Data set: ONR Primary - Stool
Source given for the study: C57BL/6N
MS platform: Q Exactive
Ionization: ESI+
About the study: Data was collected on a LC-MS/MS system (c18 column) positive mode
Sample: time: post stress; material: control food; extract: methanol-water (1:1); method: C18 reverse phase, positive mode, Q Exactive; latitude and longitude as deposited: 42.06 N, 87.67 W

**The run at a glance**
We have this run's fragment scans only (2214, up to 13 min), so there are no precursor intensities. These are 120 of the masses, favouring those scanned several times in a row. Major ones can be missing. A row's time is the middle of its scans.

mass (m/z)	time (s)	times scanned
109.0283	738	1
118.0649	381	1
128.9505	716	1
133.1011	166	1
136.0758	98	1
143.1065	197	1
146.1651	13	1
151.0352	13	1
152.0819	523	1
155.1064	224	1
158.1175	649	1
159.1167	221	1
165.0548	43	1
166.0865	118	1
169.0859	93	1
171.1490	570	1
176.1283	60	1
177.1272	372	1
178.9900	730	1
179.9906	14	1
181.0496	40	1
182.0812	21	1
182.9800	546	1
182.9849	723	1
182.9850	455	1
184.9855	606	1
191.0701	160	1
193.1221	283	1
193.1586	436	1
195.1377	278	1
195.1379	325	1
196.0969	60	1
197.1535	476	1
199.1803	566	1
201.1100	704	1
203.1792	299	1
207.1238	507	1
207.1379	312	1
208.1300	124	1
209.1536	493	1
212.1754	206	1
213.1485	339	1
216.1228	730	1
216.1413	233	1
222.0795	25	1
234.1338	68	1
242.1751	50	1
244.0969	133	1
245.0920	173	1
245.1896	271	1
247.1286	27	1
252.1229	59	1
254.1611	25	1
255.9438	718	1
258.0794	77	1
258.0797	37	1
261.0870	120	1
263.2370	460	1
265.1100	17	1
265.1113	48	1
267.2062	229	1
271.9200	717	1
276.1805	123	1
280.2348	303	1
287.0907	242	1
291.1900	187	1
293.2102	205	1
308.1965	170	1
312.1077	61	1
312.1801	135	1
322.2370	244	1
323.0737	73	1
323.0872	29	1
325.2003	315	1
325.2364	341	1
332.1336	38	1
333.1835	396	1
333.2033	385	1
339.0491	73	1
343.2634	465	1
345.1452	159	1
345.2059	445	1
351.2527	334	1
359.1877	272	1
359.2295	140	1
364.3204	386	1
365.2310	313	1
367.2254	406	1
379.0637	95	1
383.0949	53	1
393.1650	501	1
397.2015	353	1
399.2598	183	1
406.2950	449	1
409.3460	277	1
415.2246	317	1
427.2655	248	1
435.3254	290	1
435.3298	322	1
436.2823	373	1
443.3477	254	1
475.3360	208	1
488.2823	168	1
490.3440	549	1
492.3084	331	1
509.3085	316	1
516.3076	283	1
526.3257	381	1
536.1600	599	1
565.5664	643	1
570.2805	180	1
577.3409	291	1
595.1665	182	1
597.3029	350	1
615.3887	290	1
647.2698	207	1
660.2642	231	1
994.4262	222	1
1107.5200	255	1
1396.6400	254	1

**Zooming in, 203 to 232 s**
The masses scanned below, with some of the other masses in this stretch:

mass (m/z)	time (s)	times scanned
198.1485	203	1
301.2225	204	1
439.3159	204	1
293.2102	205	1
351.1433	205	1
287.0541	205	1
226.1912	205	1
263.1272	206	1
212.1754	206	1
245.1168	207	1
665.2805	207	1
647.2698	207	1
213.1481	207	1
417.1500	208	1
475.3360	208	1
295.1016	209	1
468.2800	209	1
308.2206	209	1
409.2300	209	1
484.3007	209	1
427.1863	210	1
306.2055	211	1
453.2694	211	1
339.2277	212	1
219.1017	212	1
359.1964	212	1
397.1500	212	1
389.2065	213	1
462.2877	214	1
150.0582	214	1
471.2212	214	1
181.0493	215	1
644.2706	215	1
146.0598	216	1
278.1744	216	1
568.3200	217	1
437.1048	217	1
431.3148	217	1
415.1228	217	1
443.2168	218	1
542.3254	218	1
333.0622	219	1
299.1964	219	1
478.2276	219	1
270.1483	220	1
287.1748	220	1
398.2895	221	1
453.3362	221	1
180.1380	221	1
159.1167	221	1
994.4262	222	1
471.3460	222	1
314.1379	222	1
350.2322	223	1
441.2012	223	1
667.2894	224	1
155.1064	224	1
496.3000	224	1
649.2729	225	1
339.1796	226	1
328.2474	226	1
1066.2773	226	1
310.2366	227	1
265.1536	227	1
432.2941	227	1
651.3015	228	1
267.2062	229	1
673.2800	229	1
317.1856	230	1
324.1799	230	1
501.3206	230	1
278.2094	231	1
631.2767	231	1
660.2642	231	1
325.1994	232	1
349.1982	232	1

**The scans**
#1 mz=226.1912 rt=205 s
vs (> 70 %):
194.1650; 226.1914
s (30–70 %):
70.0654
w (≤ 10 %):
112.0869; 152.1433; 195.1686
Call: C12H24N3O+; most likely C12H23N3O as [M+H]+. No structure assigned. (p = 0.94).
Peak assignments: 226.1914 = precursor | 194.1650 = C11H20N3+ (loss of CH4O) | 152.1433 = C10H18N+ (loss of C2H6N2O) | 112.0869 = C5H10N3+ | 70.0654 = C4H8N+

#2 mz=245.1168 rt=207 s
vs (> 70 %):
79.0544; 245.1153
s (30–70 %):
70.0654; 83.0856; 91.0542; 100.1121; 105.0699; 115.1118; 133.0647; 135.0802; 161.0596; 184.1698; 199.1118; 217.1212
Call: Mass differences fit CO to 217.1212, CH2O2 to 199.1118. Small ions: 135.0802 C9H11O+, 115.1118 C7H15O+, 105.0699 C8H9+, 100.1121 C6H14N+, 91.0542 C7H7+, 83.0856 C6H11+, 79.0544 C6H7+, 70.0654 C4H8N+. Often a marker: 91.0542 (benzyl or tropylium), 70.0654 (proline immonium); isomers are possible.

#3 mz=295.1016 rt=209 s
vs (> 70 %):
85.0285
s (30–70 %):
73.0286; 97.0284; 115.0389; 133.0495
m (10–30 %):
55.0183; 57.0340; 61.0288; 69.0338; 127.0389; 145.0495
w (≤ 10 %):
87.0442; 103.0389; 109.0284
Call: Ion formula C11H19O9+; adduct and structure open. (p = 1.00).
Peak assignments: 145.0495 = C6H9O4+ | 133.0495 = C5H9O4+ | 127.0389 = C6H7O3+ | 115.0389 = C5H7O3+ | 109.0284 = C6H5O2+ | 103.0389 = C4H7O3+ | 97.0284 = C5H5O2+ | 87.0442 = C4H7O2+ | 85.0285 = C4H5O2+ | 73.0286 = C3H5O2+ | 69.0338 = C4H5O+ | 61.0288 = C2H5O2+ | 57.0340 = C3H5O+ | 55.0183 = C3H3O+

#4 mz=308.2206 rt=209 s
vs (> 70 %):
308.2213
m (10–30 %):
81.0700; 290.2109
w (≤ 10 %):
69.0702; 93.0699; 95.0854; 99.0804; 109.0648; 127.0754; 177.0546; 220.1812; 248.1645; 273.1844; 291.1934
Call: Tentative composition C18H30NO3+. (p = 0.53).
Peak assignments: 308.2213 = precursor | 290.2109 = C18H28NO2+ (loss of H2O) | 273.1844 = C18H25O2+ (loss of H2O + NH3) | 248.1645 = C15H22NO2+ (loss of C3H8O) | 220.1812 = C15H24O+• | 127.0754 = C7H11O2+ | 109.0648 = C7H9O+ | 99.0804 = C6H11O+ | 95.0854 = C7H11+ | 93.0699 = C7H9+ | 81.0700 = C6H9+ | 69.0702 = C5H9+

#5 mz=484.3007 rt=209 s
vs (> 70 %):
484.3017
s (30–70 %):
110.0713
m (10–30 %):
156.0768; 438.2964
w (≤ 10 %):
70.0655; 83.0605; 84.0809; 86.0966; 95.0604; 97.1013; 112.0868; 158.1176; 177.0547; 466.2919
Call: C24H42N3O7+; most likely C24H41N3O7 as [M+H]+. No structure assigned. (p = 0.81). Likely class: Carboxylic acids and derivatives.
Peak assignments: 484.3017 = precursor | 466.2919 = C24H40N3O6+ (loss of H2O) | 438.2964 = C23H40N3O5+ (loss of CH2O2) | 177.0547 = C10H9O3+ | 158.1176 = C8H16NO2+ | 156.0768 = C6H10N3O2+ | 112.0868 = C5H10N3+ | 110.0713 = C5H8N3+ | 97.1013 = C7H13+ | 95.0604 = C5H7N2+ | 86.0966 = C5H12N+ | 84.0809 = C5H10N+ | 83.0605 = C4H7N2+ | 70.0655 = C4H8N+

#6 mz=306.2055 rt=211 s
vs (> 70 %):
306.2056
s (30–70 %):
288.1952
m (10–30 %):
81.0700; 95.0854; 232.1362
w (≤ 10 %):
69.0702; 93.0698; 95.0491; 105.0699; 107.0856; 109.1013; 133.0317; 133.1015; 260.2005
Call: Ion formula C18H28NO3+; adduct and structure open. (p = 0.99).
Peak assignments: 306.2056 = precursor | 288.1952 = C18H26NO2+ (loss of H2O) | 260.2005 = C17H26NO+ (loss of CH2O2) | 133.1015 = C10H13+ | 109.1013 = C8H13+ | 107.0856 = C8H11+ | 105.0699 = C8H9+ | 95.0854 = C7H11+ | 95.0491 = C6H7O+ | 93.0698 = C7H9+ | 81.0700 = C6H9+ | 69.0702 = C5H9+

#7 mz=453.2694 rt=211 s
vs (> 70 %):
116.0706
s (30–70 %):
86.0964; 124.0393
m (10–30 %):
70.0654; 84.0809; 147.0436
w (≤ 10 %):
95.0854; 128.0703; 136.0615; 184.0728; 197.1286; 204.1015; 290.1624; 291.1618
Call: C22H37N4O6+; most likely C22H36N4O6 as [M+H]+. No structure assigned. (p = 0.77).
Peak assignments: 204.1015 = C12H14NO2+ | 197.1286 = C10H17N2O2+ | 147.0436 = C9H7O2+ | 128.0703 = C6H10NO2+ | 124.0393 = C6H6NO2+ | 116.0706 = C5H10NO2+ | 95.0854 = C7H11+ | 86.0964 = C5H12N+ | 84.0809 = C5H10N+ | 70.0654 = C4H8N+

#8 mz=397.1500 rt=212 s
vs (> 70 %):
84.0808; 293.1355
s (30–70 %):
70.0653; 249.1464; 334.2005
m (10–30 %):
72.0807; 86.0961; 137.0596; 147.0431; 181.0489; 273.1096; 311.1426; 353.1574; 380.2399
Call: Small ions: 86.0961 C5H12N+, 84.0808 C5H10N+, 72.0807 C4H10N+, 70.0653 C4H8N+. Often a marker: 84.0808 (lysine or pipecolate immonium), 70.0653 (proline immonium); isomers are possible.

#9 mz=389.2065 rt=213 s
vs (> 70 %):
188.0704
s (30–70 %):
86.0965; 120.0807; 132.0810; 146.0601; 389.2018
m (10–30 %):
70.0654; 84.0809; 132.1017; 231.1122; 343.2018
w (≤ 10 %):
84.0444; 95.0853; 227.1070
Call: C21H29N2O5+; most likely C21H28N2O5 as [M+H]+. No structure assigned. (p = 0.96).
Peak assignments: 343.2018 = C20H27N2O3+ (loss of CH2O2) | 231.1122 = C13H15N2O2+ | 227.1070 = C15H15O2+ | 188.0704 = C11H10NO2+ | 146.0601 = C9H8NO+ | 132.1017 = C6H14NO2+ | 132.0810 = C9H10N+ | 120.0807 = C8H10N+ | 95.0853 = C7H11+ | 86.0965 = C5H12N+ | 84.0809 = C5H10N+ | 84.0444 = C4H6NO+ | 70.0654 = C4H8N+
Ranked candidates for C21H28N2O5 [M+H]+: 0.14 O=C(O)CCCCCCCCC(=O)NC(Cc1c[nH]c2ccccc12)C(=O)O (in silico) | 0.04 COC(=O)CCCCCCCC(=O)NC(Cc1c[nH]c2ccccc12)C(=O)O (in silico) | 0.82 none of these

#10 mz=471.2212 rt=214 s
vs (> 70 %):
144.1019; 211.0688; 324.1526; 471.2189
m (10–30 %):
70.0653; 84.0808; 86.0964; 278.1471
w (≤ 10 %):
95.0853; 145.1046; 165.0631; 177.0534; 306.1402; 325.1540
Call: C22H32N4NaO6+; most likely C22H32N4O6 as [M+Na]+. No structure assigned. (p = 0.93).
Peak assignments: 471.2189 = precursor | 324.1526 = C13H23N3NaO5+ | 278.1471 = C12H21N3NaO3+ | 211.0688 = C7H12N2NaO4+ | 165.0631 = C6H10N2NaO2+ | 144.1019 = C7H14NO2+ | 95.0853 = C7H11+ | 86.0964 = C5H12N+ | 84.0808 = C5H10N+ | 70.0653 = C4H8N+

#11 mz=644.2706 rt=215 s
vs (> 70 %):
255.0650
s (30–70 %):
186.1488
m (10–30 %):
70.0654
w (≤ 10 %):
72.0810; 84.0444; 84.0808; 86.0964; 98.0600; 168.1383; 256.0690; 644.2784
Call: Small ions: 86.0964 C5H12N+, 70.0654 C4H8N+.

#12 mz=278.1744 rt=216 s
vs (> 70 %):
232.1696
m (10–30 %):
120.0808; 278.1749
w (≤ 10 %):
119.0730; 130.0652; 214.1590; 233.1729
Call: C16H24NO3+; most likely C16H23NO3 as [M+H]+. No structure assigned. (p = 0.99). Likely class: Carboxylic acids and derivatives.
Peak assignments: 278.1749 = precursor | 232.1696 = C15H22NO+ (loss of CH2O2) | 214.1590 = C15H20N+ (loss of CH2O2 + H2O) | 120.0808 = C8H10N+
Ranked candidates for C16H23NO3 [M+H]+: 0.18 CCCCCC(=O)CNC(Cc1ccccc1)C(=O)O (in silico) | 0.82 none of these

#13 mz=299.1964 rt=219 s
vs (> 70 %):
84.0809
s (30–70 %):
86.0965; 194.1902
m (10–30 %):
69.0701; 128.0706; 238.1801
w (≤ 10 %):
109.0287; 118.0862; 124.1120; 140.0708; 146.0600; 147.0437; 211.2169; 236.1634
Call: Tentative composition C15H27N2O4+. (p = 0.69).
Peak assignments: 238.1801 = C14H24NO2+ (loss of CH3NO2) | 236.1634 = C14H22NO2+ (loss of CH5NO2) | 211.2169 = C13H27N2+ (loss of C2O4) | 194.1902 = C13H24N+ | 147.0437 = C9H7O2+ | 146.0600 = C9H8NO+ | 140.0708 = C7H10NO2+ | 128.0706 = C6H10NO2+ | 124.1120 = C8H14N+ | 118.0862 = C5H12NO2+ | 109.0287 = C6H5O2+ | 86.0965 = C5H12N+ | 84.0809 = C5H10N+ | 69.0701 = C5H9+

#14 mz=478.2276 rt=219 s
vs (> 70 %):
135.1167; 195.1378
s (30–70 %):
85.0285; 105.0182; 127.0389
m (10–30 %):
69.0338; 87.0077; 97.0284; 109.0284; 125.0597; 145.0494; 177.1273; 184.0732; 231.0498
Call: Ion formula C21H36NO11+; adduct and structure open. (p = 1.00).
Peak assignments: 231.0498 = C9H11O7+ | 195.1378 = C12H19O2+ | 177.1273 = C12H17O+ | 145.0494 = C6H9O4+ | 135.1167 = C10H15+ | 127.0389 = C6H7O3+ | 125.0597 = C7H9O2+ | 109.0284 = C6H5O2+ | 105.0182 = C3H5O4+ | 97.0284 = C5H5O2+ | 87.0077 = C3H3O3+ | 85.0285 = C4H5O2+ | 69.0338 = C4H5O+

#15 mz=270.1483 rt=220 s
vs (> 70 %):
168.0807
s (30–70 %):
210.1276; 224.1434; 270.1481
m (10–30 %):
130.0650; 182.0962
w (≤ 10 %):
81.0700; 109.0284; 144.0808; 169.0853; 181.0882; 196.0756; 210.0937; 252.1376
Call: Ion formula C17H20NO2+; adduct and structure open. (p = 0.99).
Peak assignments: 270.1481 = precursor | 252.1376 = C17H18NO+ (loss of H2O) | 224.1434 = C16H18N+ (loss of CH2O2) | 210.1276 = C15H16N+ (loss of C2H4O2) | 196.0756 = C13H10NO+ (loss of C4H10O) | 182.0962 = C13H12N+ (loss of C4H8O2) | 168.0807 = C12H10N+ | 144.0808 = C10H10N+ | 130.0650 = C9H8N+ | 109.0284 = C6H5O2+ | 81.0700 = C6H9+

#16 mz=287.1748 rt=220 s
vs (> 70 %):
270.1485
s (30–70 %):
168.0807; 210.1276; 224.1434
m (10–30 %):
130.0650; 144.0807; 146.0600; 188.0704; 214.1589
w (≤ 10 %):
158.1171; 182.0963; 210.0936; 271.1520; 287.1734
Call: [M+H]+ of C17H22N2O2, probably CCCCCC1NC(C(=O)O)Cc2c1[nH]c1ccccc21. (p = 0.71). Likely class: Harmala alkaloids.
Peak assignments: 287.1734 = precursor | 270.1485 = C17H20NO2+ (loss of NH3) | 224.1434 = C16H18N+ (loss of CH5NO2) | 214.1589 = C15H20N+ (loss of C2H3NO2) | 210.1276 = C15H16N+ (loss of C2H7NO2) | 188.0704 = C11H10NO2+ (loss of C6H13N) | 182.0963 = C13H12N+ | 168.0807 = C12H10N+ | 158.1171 = C8H16NO2+ | 146.0600 = C9H8NO+ | 144.0807 = C10H10N+ | 130.0650 = C9H8N+ indolylmethyl (quinolinium)
Ranked candidates for C17H22N2O2 [M+H]+: 0.71 CCCCCC1NC(C(=O)O)Cc2c1[nH]c1ccccc21 | 0.29 none of these

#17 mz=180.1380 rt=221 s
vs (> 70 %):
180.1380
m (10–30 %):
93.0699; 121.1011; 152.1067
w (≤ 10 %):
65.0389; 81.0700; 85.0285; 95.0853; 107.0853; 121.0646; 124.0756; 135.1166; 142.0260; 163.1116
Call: Ion formula C11H18NO+; adduct and structure open. (p = 0.94).
Peak assignments: 180.1380 = precursor | 163.1116 = C11H15O+ (loss of NH3) | 152.1067 = C9H14NO+ (loss of C2H4) | 135.1166 = C10H15+ (loss of CH3NO) | 124.0756 = C7H10NO+ (loss of C4H8) | 121.1011 = C9H13+ (loss of C2H5NO) | 121.0646 = C8H9O+ (loss of C3H9N) | 107.0853 = C8H11+ (loss of C3H7NO) | 95.0853 = C7H11+ (loss of C4H7NO) | 93.0699 = C7H9+ (loss of C4H9NO) | 81.0700 = C6H9+ (loss of C5H9NO) | 65.0389 = C5H5+

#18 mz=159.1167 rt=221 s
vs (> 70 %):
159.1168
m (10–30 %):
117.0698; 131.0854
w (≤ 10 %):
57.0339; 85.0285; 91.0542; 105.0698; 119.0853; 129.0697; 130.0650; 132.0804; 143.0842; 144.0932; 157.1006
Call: Ion formula C12H15+; adduct and structure open. May be an in-source fragment. (p = 1.00).
Peak assignments: 159.1168 = precursor | 144.0932 = C11H12+• | 131.0854 = C10H11+ (loss of C2H4) | 129.0697 = C10H9+ (loss of C2H6) | 119.0853 = C9H11+ (loss of C3H4) | 117.0698 = C9H9+ (loss of C3H6) | 105.0698 = C8H9+ (loss of C4H6) | 91.0542 = C7H7+ (loss of C5H8)

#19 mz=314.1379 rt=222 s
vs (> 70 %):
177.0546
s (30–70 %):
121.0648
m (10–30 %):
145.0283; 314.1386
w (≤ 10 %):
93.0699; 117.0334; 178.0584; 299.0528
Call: Ion formula C18H20NO4+; adduct and structure open. (p = 1.00). Likely class: Phenols.
Peak assignments: 314.1386 = precursor | 177.0546 = C10H9O3+ | 145.0283 = C9H5O2+ | 121.0648 = C8H9O+ | 93.0699 = C7H9+

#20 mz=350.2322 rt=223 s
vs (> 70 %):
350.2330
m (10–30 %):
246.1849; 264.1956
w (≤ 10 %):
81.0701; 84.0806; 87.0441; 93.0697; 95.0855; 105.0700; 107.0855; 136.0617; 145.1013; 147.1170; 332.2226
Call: Ion formula C20H32NO4+; adduct and structure open. (p = 0.98).
Peak assignments: 350.2330 = precursor | 332.2226 = C20H30NO3+ (loss of H2O) | 264.1956 = C16H26NO2+ (loss of C4H6O2) | 246.1849 = C16H24NO+ | 147.1170 = C11H15+ | 145.1013 = C11H13+ | 107.0855 = C8H11+ | 105.0700 = C8H9+ | 95.0855 = C7H11+ | 93.0697 = C7H9+ | 87.0441 = C4H7O2+ | 84.0806 = C5H10N+ | 81.0701 = C6H9+

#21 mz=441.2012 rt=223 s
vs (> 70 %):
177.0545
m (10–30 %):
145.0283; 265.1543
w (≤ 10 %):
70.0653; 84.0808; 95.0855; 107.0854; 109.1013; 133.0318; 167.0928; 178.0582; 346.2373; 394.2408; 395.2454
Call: Diferuloyl putrescine, COc1cc(C=CC(=O)NCCCCNC(=O)C=Cc2ccc(O)c(OC)c2)ccc1O; C24H28N2O6, [M+H]+. No standard was run. (p = 0.91). Likely class: Cinnamic acids and derivatives.
Peak assignments: 265.1543 = C14H21N2O3+ (*NCCCCNC(=O)C=Cc1ccc(O)c(OC)c1) | 177.0545 = C10H9O3+ feruloyl acylium | 145.0283 = C9H5O2+ | 95.0855 = C7H11+ | 84.0808 = C5H10N+
Ranked candidates for C24H28N2O6 [M+H]+: 0.91 Diferuloyl putrescine, COc1cc(C=CC(=O)NCCCCNC(=O)C=Cc2ccc(O)c(OC)c2)ccc1O | 0.09 none of these

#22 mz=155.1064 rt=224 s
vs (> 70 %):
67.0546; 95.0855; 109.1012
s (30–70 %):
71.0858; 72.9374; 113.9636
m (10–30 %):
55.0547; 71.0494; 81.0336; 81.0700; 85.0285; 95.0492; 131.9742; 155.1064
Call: Ion formula C9H15O2+; adduct and structure open. (p = 1.00).
Peak assignments: 155.1064 = precursor | 109.1012 = C8H13+ (loss of CH2O2) | 95.0855 = C7H11+ (loss of C2H4O2) | 95.0492 = C6H7O+ (loss of C3H8O) | 85.0285 = C4H5O2+ (loss of C5H10) | 81.0700 = C6H9+ (loss of C3H6O2) | 81.0336 = C5H5O+ (loss of C4H10O) | 71.0858 = C5H11+ (loss of C4H4O2) | 71.0494 = C4H7O+ (loss of C5H8O) | 67.0546 = C5H7+ (loss of C4H8O2) | 55.0547 = C4H7+
Ranked candidates: 0.10 5-pentyl-3H-furan-2-one, CCCCCC1=CCC(=O)O1 as [M+H]+ | 0.06 4-oxononanoic acid, CCCCCC(=O)CCC(=O)O as [M+H-H2O]+ | 0.84 none of these

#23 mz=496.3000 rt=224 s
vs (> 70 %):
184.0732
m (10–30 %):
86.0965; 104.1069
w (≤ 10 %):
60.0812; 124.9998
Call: Lipid PC 15:0 (C23H46NO8P, [M+H]+); chains and positions are not fixed. (p = 0.95).
Peak assignments: 184.0732 = C5H15NO4P+ | 124.9998 = C2H6O4P+ | 104.1069 = C5H14NO+ | 86.0965 = C5H12N+

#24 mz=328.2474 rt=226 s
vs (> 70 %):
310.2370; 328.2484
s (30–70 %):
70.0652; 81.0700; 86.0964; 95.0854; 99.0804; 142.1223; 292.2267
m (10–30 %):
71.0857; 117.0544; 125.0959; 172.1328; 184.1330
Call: Ion formula C18H34NO4+; adduct and structure open. (p = 0.99).
Peak assignments: 328.2484 = precursor | 310.2370 = C18H32NO3+ (loss of H2O) | 292.2267 = C18H30NO2+ (loss of 2 H2O) | 184.1330 = C10H18NO2+ | 172.1328 = C9H18NO2+ | 142.1223 = C8H16NO+ | 125.0959 = C8H13O+ | 117.0544 = C5H9O3+ | 99.0804 = C6H11O+ | 95.0854 = C7H11+ | 86.0964 = C5H12N+ | 81.0700 = C6H9+ | 71.0857 = C5H11+ | 70.0652 = C4H8N+

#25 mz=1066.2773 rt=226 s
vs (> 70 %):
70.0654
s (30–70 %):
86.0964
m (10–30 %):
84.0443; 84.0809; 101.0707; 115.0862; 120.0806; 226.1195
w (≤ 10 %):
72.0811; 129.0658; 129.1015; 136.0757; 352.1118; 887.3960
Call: Small ions: 136.0757 C8H10NO+, 129.0658 C5H9N2O2+, 120.0806 C8H10N+, 115.0862 C5H11N2O+, 101.0707 C4H9N2O+, 86.0964 C5H12N+, 84.0809 C5H10N+, 84.0443 C4H6NO+, 72.0811 C4H10N+, 70.0654 C4H8N+. Often a marker: 120.0806 (phenylalanine immonium), 86.0964 (leucine or isoleucine immonium), 84.0443 (glutamate or glutamine fragment); isomers are possible.

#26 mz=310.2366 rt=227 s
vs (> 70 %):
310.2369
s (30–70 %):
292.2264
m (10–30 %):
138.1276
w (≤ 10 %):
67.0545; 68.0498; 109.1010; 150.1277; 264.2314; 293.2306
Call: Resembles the [M+H]+ spectrum of FA 18:3;O2 (m/z 311.2217); the precursor differs by +HN -O. (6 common, 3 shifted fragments) Ion C18H32NO3+, neutral C18H31NO3. The link is tentative.
Peak assignments: 310.2369 = precursor | 292.2264 = C18H30NO2+ (loss of H2O) | 264.2314 = C17H30NO+ (loss of CH2O2) | 150.1277 = C10H16N+ | 109.1010 = C8H13+

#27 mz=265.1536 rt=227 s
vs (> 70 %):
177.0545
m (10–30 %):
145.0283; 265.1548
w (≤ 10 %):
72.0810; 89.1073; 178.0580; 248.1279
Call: Putatively Feruloylputrescine (C14H20N2O3, [M+H]+): COc1cc(C=CC(=O)NCCCCN)ccc1O. (Cinnamic acids and derivatives).
Peak assignments: 265.1548 = precursor | 248.1279 = C14H18NO3+ (loss of NH3) | 177.0545 = C10H9O3+ feruloyl acylium | 145.0283 = C9H5O2+ | 89.1073 = C4H13N2+ (*NCCCCN) | 72.0810 = C4H10N+ (*CCCCN)

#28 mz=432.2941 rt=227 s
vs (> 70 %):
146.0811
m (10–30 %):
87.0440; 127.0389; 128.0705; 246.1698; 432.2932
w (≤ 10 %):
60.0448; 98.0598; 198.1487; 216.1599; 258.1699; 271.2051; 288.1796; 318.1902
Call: Tentative composition C22H42NO7+. (p = 0.66).
Peak assignments: 432.2932 = precursor | 318.1902 = C15H28NO6+ | 288.1796 = C14H26NO5+ | 271.2051 = C19H27O+ | 258.1699 = C13H24NO4+ | 246.1698 = C12H24NO4+ | 216.1599 = C11H22NO3+ | 198.1487 = C11H20NO2+ | 146.0811 = C6H12NO3+ | 128.0705 = C6H10NO2+ | 127.0389 = C6H7O3+ | 98.0598 = C5H8NO+ | 87.0440 = C4H7O2+ | 60.0448 = C2H6NO+

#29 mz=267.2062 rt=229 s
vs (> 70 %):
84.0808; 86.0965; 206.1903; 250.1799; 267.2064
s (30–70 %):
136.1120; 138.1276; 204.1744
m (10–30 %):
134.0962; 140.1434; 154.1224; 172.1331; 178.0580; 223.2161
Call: Ion formula C15H27N2O2+; adduct and structure open. (p = 0.94).
Peak assignments: 267.2064 = precursor | 250.1799 = C15H24NO2+ (loss of NH3) | 223.2161 = C14H27N2+ (loss of CO2) | 206.1903 = C14H24N+ (loss of CH3NO2) | 204.1744 = C14H22N+ (loss of CH5NO2) | 172.1331 = C9H18NO2+ (loss of C6H9N) | 154.1224 = C9H16NO+ | 140.1434 = C9H18N+ | 138.1276 = C9H16N+ | 136.1120 = C9H14N+ | 134.0962 = C9H12N+ | 86.0965 = C5H12N+ | 84.0808 = C5H10N+

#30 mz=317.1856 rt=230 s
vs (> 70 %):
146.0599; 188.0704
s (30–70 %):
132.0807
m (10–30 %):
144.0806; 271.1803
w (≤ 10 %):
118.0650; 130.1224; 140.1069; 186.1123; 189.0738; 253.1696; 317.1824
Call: C18H25N2O3+; most likely C18H24N2O3 as [M+H]+. No structure assigned. (p = 1.00).
Peak assignments: 317.1824 = precursor | 271.1803 = C17H23N2O+ (loss of CH2O2) | 188.0704 = C11H10NO2+ | 186.1123 = C9H16NO3+ | 146.0599 = C9H8NO+ | 144.0806 = C10H10N+ | 140.1069 = C8H14NO+ | 132.0807 = C9H10N+ | 118.0650 = C8H8N+

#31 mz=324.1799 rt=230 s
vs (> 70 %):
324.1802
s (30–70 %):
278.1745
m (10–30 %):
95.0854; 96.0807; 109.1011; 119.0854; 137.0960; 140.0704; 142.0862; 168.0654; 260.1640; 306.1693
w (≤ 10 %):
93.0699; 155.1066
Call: C17H26NO5+; most likely C17H25NO5 as [M+H]+. No structure assigned. (p = 0.78).
Peak assignments: 324.1802 = precursor | 306.1693 = C17H24NO4+ (loss of H2O) | 278.1745 = C16H24NO3+ (loss of CH2O2) | 260.1640 = C16H22NO2+ (loss of CH2O2 + H2O) | 168.0654 = C8H10NO3+ | 155.1066 = C9H15O2+ | 142.0862 = C7H12NO2+ | 140.0704 = C7H10NO2+ | 137.0960 = C9H13O+ | 119.0854 = C9H11+ | 109.1011 = C8H13+ | 96.0807 = C6H10N+ | 95.0854 = C7H11+ | 93.0699 = C7H9+

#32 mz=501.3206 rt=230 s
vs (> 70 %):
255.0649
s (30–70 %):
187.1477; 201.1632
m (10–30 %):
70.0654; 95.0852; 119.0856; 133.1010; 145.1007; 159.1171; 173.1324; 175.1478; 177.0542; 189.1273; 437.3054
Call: The ion is best explained as C30H45O6+.
Peak assignments: 437.3054 = C29H41O3+ (loss of CH2O2 + H2O) | 255.0649 = C15H11O4+ | 201.1632 = C15H21+ | 189.1273 = C13H17O+ | 187.1477 = C14H19+ | 177.0542 = C10H9O3+ | 175.1478 = C13H19+ | 173.1324 = C13H17+ | 159.1171 = C12H15+ | 145.1007 = C11H13+ | 133.1010 = C10H13+ | 119.0856 = C9H11+ | 95.0852 = C7H11+

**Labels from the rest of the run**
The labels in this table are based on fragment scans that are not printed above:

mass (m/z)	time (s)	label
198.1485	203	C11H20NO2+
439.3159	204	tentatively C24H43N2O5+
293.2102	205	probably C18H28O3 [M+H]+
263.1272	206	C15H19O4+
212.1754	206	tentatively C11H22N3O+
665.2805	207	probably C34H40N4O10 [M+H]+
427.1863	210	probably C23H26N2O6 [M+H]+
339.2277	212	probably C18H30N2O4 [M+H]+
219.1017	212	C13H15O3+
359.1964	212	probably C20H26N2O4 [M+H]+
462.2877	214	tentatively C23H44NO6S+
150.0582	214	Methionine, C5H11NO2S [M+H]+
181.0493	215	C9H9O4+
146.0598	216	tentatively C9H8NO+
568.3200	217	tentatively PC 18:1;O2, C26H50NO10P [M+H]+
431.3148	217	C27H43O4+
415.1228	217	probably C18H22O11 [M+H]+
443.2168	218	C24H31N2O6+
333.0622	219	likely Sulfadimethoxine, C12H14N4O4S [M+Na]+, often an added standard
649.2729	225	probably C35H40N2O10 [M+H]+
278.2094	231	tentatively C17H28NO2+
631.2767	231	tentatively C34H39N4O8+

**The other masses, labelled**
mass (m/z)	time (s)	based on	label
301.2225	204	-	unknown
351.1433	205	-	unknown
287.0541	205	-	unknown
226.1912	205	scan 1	probably C12H23N3O [M+H]+
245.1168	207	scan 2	unknown
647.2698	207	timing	probably [M+H-H2O]+ of the molecule that gives 665.2805 (C34H40N4O10)
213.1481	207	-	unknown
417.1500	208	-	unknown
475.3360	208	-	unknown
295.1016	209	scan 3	C11H19O9+
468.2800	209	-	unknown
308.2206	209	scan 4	tentatively C18H30NO3+
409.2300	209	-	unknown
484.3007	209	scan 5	probably C24H41N3O7 [M+H]+
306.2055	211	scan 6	C18H28NO3+
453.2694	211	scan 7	probably C22H36N4O6 [M+H]+
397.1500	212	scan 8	unknown
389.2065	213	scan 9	probably C21H28N2O5 [M+H]+
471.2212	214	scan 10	probably C22H32N4O6 [M+Na]+
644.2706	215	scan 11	unknown
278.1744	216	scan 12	probably C16H23NO3 [M+H]+
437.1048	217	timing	probably [M+Na]+ of the molecule that gives 415.1228 (C18H22O11)
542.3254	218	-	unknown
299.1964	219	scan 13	tentatively C15H27N2O4+
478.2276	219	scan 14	C21H36NO11+
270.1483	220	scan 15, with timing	probably [M+H-NH3]+ of the molecule that gives 287.1748 (likely CCCCCC1NC(C(=O)O)Cc2c1[nH]c1ccccc21)
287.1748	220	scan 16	likely CCCCCC1NC(C(=O)O)Cc2c1[nH]c1ccccc21, C17H22N2O2 [M+H]+
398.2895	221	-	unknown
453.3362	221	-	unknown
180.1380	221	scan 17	C11H18NO+
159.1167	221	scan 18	C12H15+
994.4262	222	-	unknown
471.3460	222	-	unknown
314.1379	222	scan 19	C18H20NO4+
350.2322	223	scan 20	C20H32NO4+
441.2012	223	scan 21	Diferuloyl putrescine, C24H28N2O6 [M+H]+
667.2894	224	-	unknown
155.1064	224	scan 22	C9H15O2+
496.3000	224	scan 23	PC 15:0, C23H46NO8P [M+H]+
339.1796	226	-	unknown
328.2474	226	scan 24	C18H34NO4+
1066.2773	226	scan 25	unknown
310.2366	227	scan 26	probably C18H31NO3 [M+H]+
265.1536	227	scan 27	putatively Feruloylputrescine, C14H20N2O3 [M+H]+
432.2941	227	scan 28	tentatively C22H42NO7+
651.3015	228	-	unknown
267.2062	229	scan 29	C15H27N2O2+
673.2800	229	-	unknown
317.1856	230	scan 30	probably C18H24N2O3 [M+H]+
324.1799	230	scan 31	probably C17H25NO5 [M+H]+
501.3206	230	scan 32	C30H45O6+
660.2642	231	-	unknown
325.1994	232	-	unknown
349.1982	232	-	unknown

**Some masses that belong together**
- At 207 s, 2 masses probably come from one molecule, C34H40N4O10: 665.2805 [M+H]+ and 647.2698 [M+H-H2O]+.
- At 217 s, 2 masses probably come from one molecule, C18H22O11: 415.1228 [M+H]+ and 437.1048 [M+Na]+.
- At 220 s, 2 masses probably come from one molecule, likely CCCCCC1NC(C(=O)O)Cc2c1[nH]c1ccccc21 (C17H22N2O2): 287.1748 [M+H]+ and 270.1483 [M+H-NH3]+.